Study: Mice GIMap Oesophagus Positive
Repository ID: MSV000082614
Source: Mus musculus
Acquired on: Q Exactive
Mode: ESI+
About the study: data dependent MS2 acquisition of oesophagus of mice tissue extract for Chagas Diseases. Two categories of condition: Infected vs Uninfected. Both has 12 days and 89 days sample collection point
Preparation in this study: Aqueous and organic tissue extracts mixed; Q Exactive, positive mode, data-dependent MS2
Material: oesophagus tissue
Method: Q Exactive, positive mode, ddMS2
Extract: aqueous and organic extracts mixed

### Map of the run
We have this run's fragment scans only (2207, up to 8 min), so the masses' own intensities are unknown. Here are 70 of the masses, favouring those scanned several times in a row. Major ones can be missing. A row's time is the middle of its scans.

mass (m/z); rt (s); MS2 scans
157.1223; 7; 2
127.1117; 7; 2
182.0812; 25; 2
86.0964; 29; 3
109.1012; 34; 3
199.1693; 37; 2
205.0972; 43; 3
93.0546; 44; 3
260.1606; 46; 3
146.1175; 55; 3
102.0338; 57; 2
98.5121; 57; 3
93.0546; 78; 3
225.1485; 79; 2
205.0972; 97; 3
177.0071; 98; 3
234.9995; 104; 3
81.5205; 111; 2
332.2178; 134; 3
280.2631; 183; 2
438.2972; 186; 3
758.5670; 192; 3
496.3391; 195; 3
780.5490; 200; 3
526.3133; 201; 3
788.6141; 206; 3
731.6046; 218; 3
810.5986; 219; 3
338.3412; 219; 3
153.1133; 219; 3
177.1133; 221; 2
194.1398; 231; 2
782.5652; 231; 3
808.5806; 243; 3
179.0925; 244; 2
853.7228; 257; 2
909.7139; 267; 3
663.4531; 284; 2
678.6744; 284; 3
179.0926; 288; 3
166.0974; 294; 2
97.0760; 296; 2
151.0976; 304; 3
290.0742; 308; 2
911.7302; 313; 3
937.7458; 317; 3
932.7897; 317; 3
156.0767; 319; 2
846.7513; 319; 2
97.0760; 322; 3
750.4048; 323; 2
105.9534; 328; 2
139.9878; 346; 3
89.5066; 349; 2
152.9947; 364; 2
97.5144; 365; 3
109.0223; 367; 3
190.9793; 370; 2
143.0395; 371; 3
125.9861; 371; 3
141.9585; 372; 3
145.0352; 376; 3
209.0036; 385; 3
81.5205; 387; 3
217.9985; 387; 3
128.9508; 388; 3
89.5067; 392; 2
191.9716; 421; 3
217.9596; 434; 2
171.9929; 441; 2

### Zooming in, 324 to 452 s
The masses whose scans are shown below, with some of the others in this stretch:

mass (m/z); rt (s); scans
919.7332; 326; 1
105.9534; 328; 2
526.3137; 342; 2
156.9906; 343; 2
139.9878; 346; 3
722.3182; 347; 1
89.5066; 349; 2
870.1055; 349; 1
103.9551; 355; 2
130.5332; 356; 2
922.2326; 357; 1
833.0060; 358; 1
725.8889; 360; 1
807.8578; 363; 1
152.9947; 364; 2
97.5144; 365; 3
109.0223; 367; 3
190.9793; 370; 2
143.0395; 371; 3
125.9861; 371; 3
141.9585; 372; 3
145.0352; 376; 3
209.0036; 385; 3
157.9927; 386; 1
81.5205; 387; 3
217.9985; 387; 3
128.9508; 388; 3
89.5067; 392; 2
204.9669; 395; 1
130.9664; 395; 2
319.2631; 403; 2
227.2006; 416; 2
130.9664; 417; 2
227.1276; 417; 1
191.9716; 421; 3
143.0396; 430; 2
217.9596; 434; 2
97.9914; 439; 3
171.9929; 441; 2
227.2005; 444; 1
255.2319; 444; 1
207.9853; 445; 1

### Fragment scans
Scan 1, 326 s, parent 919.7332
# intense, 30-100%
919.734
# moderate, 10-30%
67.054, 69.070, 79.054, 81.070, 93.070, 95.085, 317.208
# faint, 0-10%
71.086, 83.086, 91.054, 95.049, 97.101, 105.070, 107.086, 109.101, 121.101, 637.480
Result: Best ion formula, uncertain: C57H100NaO7+.
Peak assignments:
- 67.054 C5H7+
- 69.070 C5H9+
- 71.086 C5H11+
- 79.054 C6H7+
- 81.070 C6H9+
- 83.086 C6H11+
- 91.054 C7H7+
- 93.070 C7H9+
- 95.049 C6H7O+
- 95.085 C7H11+
- 97.101 C7H13+
- 105.070 C8H9+
- 107.086 C8H11+
- 109.101 C8H13+
- 121.101 C9H13+
- 317.208 C18H30NaO3+
- 919.734 precursor

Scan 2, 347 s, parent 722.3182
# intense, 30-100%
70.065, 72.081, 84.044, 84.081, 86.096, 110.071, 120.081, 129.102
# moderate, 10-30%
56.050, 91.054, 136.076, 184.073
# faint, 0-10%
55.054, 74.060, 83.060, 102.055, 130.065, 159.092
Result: Low-mass fragments fit 159.092 C10H11N2+, 136.076 C8H10NO+, 130.065 C9H8N+, 129.102 C6H13N2O+, 120.081 C8H10N+, 110.071 C5H8N3+, 102.055 C4H8NO2+, 91.054 C7H7+, 86.096 C5H12N+, 84.081 C5H10N+, 84.044 C4H6NO+, 83.060 C4H7N2+, 74.060 C3H8NO+, 72.081 C4H10N+, 70.065 C4H8N+, 56.050 C3H6N+, 55.054 C4H7+. Possible markers: 136.076 (tyrosine immonium), 120.081 (phenylalanine immonium), 110.071 (histidine immonium).

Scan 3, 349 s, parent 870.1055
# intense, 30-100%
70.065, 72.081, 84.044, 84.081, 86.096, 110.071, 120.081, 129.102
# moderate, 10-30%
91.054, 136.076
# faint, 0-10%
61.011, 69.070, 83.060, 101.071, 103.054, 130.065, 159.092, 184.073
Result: Low-mass fragments fit 159.092 C10H11N2+, 136.076 C8H10NO+, 130.065 C9H8N+, 129.102 C6H13N2O+, 120.081 C8H10N+, 110.071 C5H8N3+, 103.054 C8H7+, 101.071 C4H9N2O+, 91.054 C7H7+, 86.096 C5H12N+, 84.081 C5H10N+, 84.044 C4H6NO+, 83.060 C4H7N2+, 72.081 C4H10N+, 70.065 C4H8N+, 69.070 C5H9+. Possible markers: 136.076 (tyrosine immonium), 120.081 (phenylalanine immonium), 110.071 (histidine immonium).

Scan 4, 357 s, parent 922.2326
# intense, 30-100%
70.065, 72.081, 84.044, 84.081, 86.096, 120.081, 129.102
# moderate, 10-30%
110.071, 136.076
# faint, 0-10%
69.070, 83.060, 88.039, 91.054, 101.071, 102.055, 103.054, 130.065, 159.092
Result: Low-mass fragments fit 159.092 C10H11N2+, 136.076 C8H10NO+, 130.065 C9H8N+, 129.102 C6H13N2O+, 120.081 C8H10N+, 110.071 C5H8N3+, 103.054 C8H7+, 102.055 C4H8NO2+, 91.054 C7H7+, 88.039 C3H6NO2+, 86.096 C5H12N+, 84.081 C5H10N+, 84.044 C4H6NO+, 83.060 C4H7N2+, 72.081 C4H10N+, 70.065 C4H8N+, 69.070 C5H9+. Possible markers: 136.076 (tyrosine immonium), 120.081 (phenylalanine immonium), 110.071 (histidine immonium).

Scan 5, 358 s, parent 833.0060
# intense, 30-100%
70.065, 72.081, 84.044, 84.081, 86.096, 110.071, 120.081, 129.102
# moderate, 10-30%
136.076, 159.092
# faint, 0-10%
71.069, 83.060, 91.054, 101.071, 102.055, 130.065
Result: Low-mass fragments fit 159.092 C10H11N2+, 136.076 C8H10NO+, 130.065 C9H8N+, 129.102 C6H13N2O+, 120.081 C8H10N+, 110.071 C5H8N3+, 101.071 C4H9N2O+, 91.054 C7H7+, 86.096 C5H12N+, 84.081 C5H10N+, 84.044 C4H6NO+, 83.060 C4H7N2+, 72.081 C4H10N+, 70.065 C4H8N+. Possible markers: 136.076 (tyrosine immonium), 120.081 (phenylalanine immonium), 110.071 (histidine immonium).

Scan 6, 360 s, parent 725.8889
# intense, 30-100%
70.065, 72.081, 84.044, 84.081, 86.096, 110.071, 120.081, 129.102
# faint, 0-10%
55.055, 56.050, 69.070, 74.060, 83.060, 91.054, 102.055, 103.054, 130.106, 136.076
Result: Low-mass fragments fit 136.076 C8H10NO+, 120.081 C8H10N+, 110.071 C5H8N3+, 103.054 C8H7+, 102.055 C4H8NO2+, 91.054 C7H7+, 86.096 C5H12N+, 84.081 C5H10N+, 84.044 C4H6NO+, 83.060 C4H7N2+, 74.060 C3H8NO+, 72.081 C4H10N+, 70.065 C4H8N+, 69.070 C5H9+, 56.050 C3H6N+, 55.055 C4H7+. Possible markers: 120.081 (phenylalanine immonium), 110.071 (histidine immonium), 86.096 (leucine or isoleucine immonium).

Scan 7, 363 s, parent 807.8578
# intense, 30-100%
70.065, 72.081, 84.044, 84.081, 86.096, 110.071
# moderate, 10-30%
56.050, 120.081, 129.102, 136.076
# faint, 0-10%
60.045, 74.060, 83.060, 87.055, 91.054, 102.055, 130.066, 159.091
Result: Low-mass fragments fit 159.091 C10H11N2+, 136.076 C8H10NO+, 129.102 C6H13N2O+, 120.081 C8H10N+, 110.071 C5H8N3+, 102.055 C4H8NO2+, 91.054 C7H7+, 86.096 C5H12N+, 84.081 C5H10N+, 84.044 C4H6NO+, 83.060 C4H7N2+, 72.081 C4H10N+, 70.065 C4H8N+, 60.045 C2H6NO+, 56.050 C3H6N+. Possible markers: 136.076 (tyrosine immonium), 120.081 (phenylalanine immonium), 110.071 (histidine immonium).

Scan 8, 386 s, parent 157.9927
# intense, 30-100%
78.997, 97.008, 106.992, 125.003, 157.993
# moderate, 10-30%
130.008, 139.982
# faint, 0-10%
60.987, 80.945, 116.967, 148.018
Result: Likely inorganic or metal-containing ion. This scan alone may not settle the call. Estimated probability 0.78.

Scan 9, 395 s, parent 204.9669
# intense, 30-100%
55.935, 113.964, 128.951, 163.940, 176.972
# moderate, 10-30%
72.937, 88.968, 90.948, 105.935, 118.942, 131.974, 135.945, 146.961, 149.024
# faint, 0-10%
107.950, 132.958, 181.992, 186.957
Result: Likely inorganic or metal-containing ion. Estimated probability 0.80.

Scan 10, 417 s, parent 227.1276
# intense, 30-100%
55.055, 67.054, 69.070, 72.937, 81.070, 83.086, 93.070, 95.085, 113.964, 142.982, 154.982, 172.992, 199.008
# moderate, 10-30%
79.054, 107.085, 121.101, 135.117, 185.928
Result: Best ion formula, uncertain: C12H19O4+. Estimated probability 0.65.
Peak assignments:
- 55.055 C4H7+ (loss of C8H12O4)
- 67.054 C5H7+ (loss of C7H12O4)
- 69.070 C5H9+ (loss of C7H10O4)
- 79.054 C6H7+ (loss of C6H12O4)
- 81.070 C6H9+ (loss of C6H10O4)
- 83.086 C6H11+ (loss of C6H8O4)
- 93.070 C7H9+ (loss of C5H10O4)
- 95.085 C7H11+ (loss of C5H8O4)
- 107.085 C8H11+ (loss of C4H8O4)
- 121.101 C9H13+ (loss of C3H6O4)
- 135.117 C10H15+ (loss of C2H4O4)

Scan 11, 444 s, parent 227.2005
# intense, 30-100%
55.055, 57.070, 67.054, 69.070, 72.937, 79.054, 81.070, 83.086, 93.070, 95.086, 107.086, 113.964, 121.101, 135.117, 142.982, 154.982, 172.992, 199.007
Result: The ion is C14H27O2+. Estimated probability 1.00.
Peak assignments:
- 55.055 C4H7+ (loss of C10H20O2)
- 57.070 C4H9+ (loss of C10H18O2)
- 67.054 C5H7+ (loss of C9H20O2)
- 69.070 C5H9+ (loss of C9H18O2)
- 79.054 C6H7+
- 81.070 C6H9+ (loss of C8H18O2)
- 83.086 C6H11+ (loss of C8H16O2)
- 93.070 C7H9+
- 95.086 C7H11+ (loss of C7H16O2)
- 107.086 C8H11+
- 121.101 C9H13+

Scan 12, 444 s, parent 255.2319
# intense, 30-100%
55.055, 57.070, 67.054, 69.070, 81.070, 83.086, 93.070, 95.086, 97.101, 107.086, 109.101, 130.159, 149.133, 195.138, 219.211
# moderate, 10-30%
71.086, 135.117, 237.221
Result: The ion is C16H31O2+. Estimated probability 1.00.
Peak assignments:
- 55.055 C4H7+
- 57.070 C4H9+ (loss of C12H22O2)
- 67.054 C5H7+ (loss of C11H24O2)
- 69.070 C5H9+ (loss of C11H22O2)
- 71.086 C5H11+ (loss of C11H20O2)
- 81.070 C6H9+ (loss of C10H22O2)
- 83.086 C6H11+ (loss of C10H20O2)
- 93.070 C7H9+
- 95.086 C7H11+ (loss of C9H20O2)
- 97.101 C7H13+ (loss of C9H18O2)
- 107.086 C8H11+
- 109.101 C8H13+ (loss of C8H18O2)
- 135.117 C10H15+
- 219.211 C16H27+ (loss of 2 H2O)
- 237.221 C16H29O+ (loss of H2O)

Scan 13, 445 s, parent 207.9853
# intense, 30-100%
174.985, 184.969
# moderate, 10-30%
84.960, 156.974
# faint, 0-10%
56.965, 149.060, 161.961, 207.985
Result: Likely inorganic or metal-containing ion. This scan alone may not settle the call. Estimated probability 0.78.

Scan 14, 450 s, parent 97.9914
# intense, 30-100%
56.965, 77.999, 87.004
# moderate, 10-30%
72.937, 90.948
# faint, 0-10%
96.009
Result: Likely magnesium adduct ion: MgC2H4NS+. Estimated probability 0.91.

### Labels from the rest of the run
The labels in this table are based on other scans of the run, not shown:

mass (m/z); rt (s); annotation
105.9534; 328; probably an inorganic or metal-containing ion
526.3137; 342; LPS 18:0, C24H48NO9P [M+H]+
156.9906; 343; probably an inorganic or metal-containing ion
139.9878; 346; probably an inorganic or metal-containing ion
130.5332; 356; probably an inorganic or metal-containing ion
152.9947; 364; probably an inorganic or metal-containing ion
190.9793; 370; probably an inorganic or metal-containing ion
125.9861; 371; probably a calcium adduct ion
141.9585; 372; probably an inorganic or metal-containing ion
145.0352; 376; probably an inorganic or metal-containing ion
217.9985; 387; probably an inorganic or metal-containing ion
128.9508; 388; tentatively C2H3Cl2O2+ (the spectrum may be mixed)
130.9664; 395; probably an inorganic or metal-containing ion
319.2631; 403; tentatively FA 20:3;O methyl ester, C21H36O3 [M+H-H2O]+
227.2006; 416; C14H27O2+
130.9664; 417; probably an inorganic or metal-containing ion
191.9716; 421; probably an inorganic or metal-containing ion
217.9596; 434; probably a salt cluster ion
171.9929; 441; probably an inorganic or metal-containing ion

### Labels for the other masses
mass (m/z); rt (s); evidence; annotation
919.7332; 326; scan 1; tentatively C57H100NaO7+
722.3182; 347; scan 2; unlabelled
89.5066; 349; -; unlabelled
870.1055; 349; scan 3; unlabelled
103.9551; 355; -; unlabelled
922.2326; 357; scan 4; unlabelled
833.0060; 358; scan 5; unlabelled
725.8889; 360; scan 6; unlabelled
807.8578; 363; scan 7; unlabelled
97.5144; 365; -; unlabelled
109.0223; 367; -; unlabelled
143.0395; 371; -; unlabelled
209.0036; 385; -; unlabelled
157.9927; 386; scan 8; probably an inorganic or metal-containing ion
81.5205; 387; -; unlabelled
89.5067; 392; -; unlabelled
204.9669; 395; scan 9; probably an inorganic or metal-containing ion
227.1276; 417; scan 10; tentatively C12H19O4+
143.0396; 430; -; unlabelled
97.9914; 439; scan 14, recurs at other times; probably a magnesium adduct ion (perhaps background, or a peak's tail)
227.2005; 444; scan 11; C14H27O2+
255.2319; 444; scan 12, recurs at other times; C16H31O2+ (perhaps background, or a peak's tail)
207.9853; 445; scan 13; probably an inorganic or metal-containing ion